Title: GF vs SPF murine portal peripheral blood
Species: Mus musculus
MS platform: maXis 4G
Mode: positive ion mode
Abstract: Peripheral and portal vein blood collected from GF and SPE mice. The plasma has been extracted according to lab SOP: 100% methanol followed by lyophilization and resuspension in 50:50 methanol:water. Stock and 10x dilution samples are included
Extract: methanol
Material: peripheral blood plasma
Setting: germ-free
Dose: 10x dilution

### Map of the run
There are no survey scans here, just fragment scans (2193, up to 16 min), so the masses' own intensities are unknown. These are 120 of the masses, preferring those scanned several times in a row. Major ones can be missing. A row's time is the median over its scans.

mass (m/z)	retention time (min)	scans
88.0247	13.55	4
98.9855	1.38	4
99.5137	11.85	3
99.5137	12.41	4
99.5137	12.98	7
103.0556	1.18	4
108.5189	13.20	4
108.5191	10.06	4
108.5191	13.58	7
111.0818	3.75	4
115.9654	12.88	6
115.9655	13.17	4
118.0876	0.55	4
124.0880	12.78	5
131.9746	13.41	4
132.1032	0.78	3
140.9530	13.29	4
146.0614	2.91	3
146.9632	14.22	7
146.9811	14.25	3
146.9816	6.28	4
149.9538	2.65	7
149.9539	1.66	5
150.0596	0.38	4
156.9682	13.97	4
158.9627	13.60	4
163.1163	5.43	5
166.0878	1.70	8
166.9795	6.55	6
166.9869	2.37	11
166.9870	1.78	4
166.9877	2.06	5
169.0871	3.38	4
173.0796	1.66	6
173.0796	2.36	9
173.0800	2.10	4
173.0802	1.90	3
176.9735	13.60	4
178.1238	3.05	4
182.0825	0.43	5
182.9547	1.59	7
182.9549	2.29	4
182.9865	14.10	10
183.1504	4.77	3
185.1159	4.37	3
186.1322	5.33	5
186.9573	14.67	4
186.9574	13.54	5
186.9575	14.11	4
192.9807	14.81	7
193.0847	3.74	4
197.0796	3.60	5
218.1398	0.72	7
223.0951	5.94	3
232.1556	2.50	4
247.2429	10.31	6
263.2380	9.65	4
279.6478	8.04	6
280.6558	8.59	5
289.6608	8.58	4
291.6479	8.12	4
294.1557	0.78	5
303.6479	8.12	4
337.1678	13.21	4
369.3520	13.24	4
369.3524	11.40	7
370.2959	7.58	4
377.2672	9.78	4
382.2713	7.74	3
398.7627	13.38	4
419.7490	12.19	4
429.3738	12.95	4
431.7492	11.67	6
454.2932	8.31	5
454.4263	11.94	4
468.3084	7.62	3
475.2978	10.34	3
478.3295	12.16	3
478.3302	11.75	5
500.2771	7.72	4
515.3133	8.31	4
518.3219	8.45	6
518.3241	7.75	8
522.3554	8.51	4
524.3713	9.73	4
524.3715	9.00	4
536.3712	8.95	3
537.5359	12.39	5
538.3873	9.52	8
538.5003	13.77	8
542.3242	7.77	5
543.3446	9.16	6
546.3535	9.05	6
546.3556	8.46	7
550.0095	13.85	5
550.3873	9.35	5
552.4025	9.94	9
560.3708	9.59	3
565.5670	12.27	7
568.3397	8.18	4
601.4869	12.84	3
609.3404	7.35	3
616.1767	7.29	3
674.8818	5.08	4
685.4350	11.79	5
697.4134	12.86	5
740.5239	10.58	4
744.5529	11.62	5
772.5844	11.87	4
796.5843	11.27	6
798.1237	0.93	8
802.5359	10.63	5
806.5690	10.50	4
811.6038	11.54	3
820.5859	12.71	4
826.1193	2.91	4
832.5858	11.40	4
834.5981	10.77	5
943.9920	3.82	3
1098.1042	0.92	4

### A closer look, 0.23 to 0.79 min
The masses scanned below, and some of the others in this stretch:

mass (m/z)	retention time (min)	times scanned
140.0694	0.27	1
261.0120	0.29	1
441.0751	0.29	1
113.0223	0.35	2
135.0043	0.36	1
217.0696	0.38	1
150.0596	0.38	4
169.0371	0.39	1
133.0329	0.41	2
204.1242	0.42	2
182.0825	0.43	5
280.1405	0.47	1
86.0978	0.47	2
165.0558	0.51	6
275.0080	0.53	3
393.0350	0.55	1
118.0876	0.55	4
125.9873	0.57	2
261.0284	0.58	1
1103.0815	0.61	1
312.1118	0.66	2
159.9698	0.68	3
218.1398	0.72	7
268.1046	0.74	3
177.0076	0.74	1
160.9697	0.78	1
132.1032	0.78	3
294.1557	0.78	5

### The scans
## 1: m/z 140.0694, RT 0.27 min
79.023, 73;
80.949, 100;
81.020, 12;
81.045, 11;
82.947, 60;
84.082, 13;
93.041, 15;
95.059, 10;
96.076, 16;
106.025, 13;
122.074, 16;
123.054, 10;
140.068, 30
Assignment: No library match. No confident formula.

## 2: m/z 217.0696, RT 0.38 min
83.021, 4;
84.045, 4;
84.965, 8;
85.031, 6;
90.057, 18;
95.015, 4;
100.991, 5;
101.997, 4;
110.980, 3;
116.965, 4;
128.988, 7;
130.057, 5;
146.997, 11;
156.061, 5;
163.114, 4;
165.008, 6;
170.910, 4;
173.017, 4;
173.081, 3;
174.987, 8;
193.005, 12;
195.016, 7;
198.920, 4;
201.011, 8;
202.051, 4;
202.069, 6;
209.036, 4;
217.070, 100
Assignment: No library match. No confident formula. Neutral losses: CO2 to 173.081.

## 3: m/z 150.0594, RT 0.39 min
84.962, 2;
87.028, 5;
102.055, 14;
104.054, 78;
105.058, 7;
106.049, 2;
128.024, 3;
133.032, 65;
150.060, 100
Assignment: [M+H]+ of C5H11NO2S: Methionine, CSCCC(N)C(=O)O. Likely class: Carboxylic acids and derivatives.
Possible structures for C5H11NO2S [M+H]+ (probability): Methionine, CSCCC(N)C(=O)O 91%; something else 9%
Fragment ions: m/z 87.028 C4H7S+ (CH5NO2 lost); m/z 102.055 C4H8NO2+ (CH4S lost); m/z 104.054 C4H10NS+ (CH2O2 lost); m/z 133.032 C5H9O2S+ (NH3 lost); m/z 150.060 C5H12NO2S+ (precursor)

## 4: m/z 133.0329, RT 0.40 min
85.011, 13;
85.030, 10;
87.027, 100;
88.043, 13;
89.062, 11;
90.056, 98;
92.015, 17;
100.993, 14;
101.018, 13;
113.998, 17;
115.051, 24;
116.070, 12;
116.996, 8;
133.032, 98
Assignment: Elutes with scan 3, and the two masses fit one molecule, C5H11NO2S, as [M+H]+ there and [M+H-NH3]+ here. Without that clue: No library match. No confident formula. Neutral losses: CH2O2 to 87.027, CH4S to 85.030.

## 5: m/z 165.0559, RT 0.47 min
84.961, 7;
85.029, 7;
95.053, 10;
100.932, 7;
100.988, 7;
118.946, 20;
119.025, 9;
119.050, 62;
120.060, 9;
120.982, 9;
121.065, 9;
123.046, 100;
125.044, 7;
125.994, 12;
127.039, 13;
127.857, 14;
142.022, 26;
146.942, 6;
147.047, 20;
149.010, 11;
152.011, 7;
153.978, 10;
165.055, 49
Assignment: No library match. No confident formula. Neutral losses: H2O to 147.047, C2H2O to 123.046.

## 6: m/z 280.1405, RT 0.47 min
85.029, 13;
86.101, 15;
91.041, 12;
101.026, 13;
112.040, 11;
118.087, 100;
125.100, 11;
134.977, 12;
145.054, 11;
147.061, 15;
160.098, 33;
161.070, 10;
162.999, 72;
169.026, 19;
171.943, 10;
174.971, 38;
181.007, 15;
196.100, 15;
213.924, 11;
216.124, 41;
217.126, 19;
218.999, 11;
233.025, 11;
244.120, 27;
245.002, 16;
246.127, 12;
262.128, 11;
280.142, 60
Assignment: Best ion formula, uncertain: C11H22NO7+. The call may need more than this one scan.

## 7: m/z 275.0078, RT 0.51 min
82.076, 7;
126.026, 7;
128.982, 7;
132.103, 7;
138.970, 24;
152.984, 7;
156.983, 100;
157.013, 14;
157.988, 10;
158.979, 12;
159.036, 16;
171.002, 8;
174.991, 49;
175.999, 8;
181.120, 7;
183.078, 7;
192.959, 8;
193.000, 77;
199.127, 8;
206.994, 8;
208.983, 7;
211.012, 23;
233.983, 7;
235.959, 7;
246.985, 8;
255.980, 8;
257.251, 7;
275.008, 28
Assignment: Likely metal adduct ion. This scan alone may not settle the call.

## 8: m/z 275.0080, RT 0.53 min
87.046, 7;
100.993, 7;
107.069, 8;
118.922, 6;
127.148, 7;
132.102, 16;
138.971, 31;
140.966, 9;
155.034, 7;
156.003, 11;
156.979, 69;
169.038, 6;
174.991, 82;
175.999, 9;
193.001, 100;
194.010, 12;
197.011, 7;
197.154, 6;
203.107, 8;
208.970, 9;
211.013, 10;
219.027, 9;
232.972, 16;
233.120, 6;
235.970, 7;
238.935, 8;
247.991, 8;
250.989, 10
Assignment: Likely metal adduct ion. This scan alone may not settle the call.

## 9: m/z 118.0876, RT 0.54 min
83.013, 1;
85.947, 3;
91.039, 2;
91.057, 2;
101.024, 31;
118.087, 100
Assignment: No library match. No confident formula.

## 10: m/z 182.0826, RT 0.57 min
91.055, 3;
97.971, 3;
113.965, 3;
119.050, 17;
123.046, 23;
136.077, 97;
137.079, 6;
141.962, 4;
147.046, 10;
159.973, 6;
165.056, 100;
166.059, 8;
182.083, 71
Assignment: Likely Tyrosine, NC(Cc1ccc(O)cc1)C(=O)O (C9H11NO3, [M+H]+). Likely class: Carboxylic acids and derivatives.
Possible structures for C9H11NO3 [M+H]+ (probability): Tyrosine, NC(Cc1ccc(O)cc1)C(=O)O 89%; something else 11%
Fragment ions: m/z 119.050 C8H7O+ (CH5NO2 lost); m/z 123.046 C7H7O2+ (C2H5NO lost); m/z 136.077 C8H10NO+ tyrosine immonium; m/z 147.046 C9H7O2+ (H2O + NH3 lost); m/z 165.056 C9H9O3+ (NH3 lost); m/z 182.083 C9H12NO3+ (precursor)

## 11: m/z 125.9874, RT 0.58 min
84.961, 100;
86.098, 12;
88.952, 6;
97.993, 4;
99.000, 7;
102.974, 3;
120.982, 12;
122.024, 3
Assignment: Likely inorganic or metal-containing ion.

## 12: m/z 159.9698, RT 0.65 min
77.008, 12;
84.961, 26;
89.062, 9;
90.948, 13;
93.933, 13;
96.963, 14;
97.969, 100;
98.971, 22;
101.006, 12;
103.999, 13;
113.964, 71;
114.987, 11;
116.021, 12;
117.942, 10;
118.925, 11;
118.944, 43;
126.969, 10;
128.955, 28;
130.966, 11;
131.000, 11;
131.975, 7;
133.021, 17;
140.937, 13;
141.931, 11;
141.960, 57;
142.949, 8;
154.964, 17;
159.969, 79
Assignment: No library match. No confident formula. Neutral losses: H2O to 141.960, CH2O2 to 113.964.

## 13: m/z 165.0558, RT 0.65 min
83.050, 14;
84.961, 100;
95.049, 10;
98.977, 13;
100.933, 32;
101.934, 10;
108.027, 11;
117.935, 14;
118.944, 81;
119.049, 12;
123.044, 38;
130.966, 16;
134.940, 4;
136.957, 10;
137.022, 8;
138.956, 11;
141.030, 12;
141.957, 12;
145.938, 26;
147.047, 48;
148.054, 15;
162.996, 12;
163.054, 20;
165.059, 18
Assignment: Elutes with scan 10, and together they fit one molecule, C9H11NO3, as [M+H]+ there and [M+H-NH3]+ here. The ion is then C9H9O3+.

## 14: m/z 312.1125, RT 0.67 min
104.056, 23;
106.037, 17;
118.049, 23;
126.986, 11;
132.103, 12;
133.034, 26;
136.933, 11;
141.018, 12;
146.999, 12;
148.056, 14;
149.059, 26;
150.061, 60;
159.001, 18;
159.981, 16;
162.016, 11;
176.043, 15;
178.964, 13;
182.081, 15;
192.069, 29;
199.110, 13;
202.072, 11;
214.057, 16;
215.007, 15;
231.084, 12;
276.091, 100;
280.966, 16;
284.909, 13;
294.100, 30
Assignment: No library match. No confident formula. Neutral losses: C6H10O5 to 150.061.

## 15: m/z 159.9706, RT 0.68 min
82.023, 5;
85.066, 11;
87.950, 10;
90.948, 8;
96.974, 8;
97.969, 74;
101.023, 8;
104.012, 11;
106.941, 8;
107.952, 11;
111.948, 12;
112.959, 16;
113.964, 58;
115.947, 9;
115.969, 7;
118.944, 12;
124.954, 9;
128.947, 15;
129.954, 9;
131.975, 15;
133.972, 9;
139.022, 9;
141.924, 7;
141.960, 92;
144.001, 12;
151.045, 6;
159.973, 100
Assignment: Likely inorganic or metal-containing ion.

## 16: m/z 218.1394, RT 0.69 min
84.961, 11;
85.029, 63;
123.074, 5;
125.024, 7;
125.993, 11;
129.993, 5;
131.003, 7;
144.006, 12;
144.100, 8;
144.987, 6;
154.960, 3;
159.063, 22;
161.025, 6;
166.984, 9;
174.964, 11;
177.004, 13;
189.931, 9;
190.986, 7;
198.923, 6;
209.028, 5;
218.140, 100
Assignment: Ion formula C10H20NO4+; adduct and structure open.

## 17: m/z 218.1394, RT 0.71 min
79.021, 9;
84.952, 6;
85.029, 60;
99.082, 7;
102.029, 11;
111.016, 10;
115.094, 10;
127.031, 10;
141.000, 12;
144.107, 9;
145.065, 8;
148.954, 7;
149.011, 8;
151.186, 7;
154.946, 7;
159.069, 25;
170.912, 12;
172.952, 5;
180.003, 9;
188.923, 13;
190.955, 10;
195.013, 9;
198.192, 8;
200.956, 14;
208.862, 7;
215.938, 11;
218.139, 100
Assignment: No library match. No confident formula.

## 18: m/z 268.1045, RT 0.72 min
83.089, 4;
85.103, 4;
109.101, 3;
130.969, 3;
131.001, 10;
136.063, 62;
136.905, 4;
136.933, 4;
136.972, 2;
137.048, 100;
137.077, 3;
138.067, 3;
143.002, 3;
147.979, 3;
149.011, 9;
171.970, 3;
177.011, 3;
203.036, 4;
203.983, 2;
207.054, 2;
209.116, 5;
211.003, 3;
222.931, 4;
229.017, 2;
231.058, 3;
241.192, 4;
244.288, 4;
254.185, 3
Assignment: Tentatively Adenosine, Nc1ncnc2c1ncn2C1OC(CO)C(O)C1O (C10H13N5O4, [M+H]+). Likely class: Purine nucleosides.
Possible structures for C10H13N5O4 [M+H]+ (probability): Adenosine, Nc1ncnc2c1ncn2C1OC(CO)C(O)C1O 62%; something else 38%
Fragment ions: m/z 136.063 C5H6N5+; m/z 137.048 C7H7NO2+•

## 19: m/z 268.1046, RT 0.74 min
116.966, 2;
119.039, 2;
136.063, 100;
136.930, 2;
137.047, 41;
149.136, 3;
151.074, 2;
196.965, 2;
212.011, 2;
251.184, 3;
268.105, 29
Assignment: Likely formula C10H13N5O4 ([M+H]+, ion C10H14N5O4+). Likely class: Purine nucleosides. This scan alone may not settle the call.
Possible structures for C10H13N5O4 [M+H]+ (probability): Adenosine, Nc1ncnc2c1ncn2C1OC(CO)C(O)C1O 31%; 2-(6-aminopurin-9-yl)-5-methoxyoxolane-3,4-diol, COC1OC(n2cnc3c(N)ncnc32)C(O)C1O 3%; 2-(hydroxymethyl)-5-(2-imino-1H-purin-9-yl)oxolane-3,4-diol, N=c1nc2c(c[nH]1)ncn2C1OC(CO)C(O)C1O 3%; something else 63%
Fragment ions: m/z 136.063 C5H6N5+; m/z 137.047 C5H5N4O+; m/z 268.105 C10H14N5O4+ (precursor)

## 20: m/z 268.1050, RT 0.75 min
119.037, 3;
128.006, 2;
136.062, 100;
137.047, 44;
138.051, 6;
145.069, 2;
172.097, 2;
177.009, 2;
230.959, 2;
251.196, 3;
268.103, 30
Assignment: Likely Adenosine, Nc1ncnc2c1ncn2C1OC(CO)C(O)C1O (C10H13N5O4, [M+H]+). Likely class: Purine nucleosides.
Possible structures for C10H13N5O4 [M+H]+ (probability): Adenosine, Nc1ncnc2c1ncn2C1OC(CO)C(O)C1O 81%; something else 19%
Fragment ions: m/z 136.062 C5H6N5+ protonated adenine; m/z 137.047 C5H5N4O+; m/z 268.103 C10H14N5O4+ (precursor)

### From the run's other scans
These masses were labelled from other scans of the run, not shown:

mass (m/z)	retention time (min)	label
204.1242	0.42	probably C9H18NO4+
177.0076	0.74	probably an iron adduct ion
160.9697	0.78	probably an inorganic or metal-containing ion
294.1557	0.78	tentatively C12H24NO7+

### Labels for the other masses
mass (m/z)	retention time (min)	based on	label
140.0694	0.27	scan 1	unassigned
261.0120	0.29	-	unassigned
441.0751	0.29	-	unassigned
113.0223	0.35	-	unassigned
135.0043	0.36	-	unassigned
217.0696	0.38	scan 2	unassigned
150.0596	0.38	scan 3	Methionine, C5H11NO2S [M+H]+
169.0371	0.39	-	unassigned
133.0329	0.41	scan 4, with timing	probably [M+H-NH3]+ of the molecule that gives 150.0596 (Methionine)
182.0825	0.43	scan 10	likely Tyrosine, C9H11NO3 [M+H]+
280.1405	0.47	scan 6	tentatively C11H22NO7+
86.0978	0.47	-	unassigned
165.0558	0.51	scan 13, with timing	probably [M+H-NH3]+ of the molecule that gives 182.0825 (likely Tyrosine)
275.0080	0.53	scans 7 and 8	probably a metal adduct ion
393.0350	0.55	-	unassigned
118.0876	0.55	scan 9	unassigned
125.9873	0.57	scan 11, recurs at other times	probably an inorganic or metal-containing ion (perhaps background, or a peak's tail)
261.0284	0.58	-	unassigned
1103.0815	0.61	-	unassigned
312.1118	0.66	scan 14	unassigned
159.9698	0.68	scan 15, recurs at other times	probably an inorganic or metal-containing ion (perhaps background, or a peak's tail)
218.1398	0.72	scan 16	probably C10H20NO4+
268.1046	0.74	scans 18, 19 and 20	likely Adenosine, C10H13N5O4 [M+H]+
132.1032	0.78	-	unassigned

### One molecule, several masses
- At 0.38 min, 2 masses probably come from one molecule, Methionine (C5H11NO2S): 150.0596 [M+H]+ and 133.0329 [M+H-NH3]+.
- At 0.43 min, 2 masses probably come from one molecule, likely Tyrosine (C9H11NO3): 182.0825 [M+H]+ and 165.0558 [M+H-NH3]+.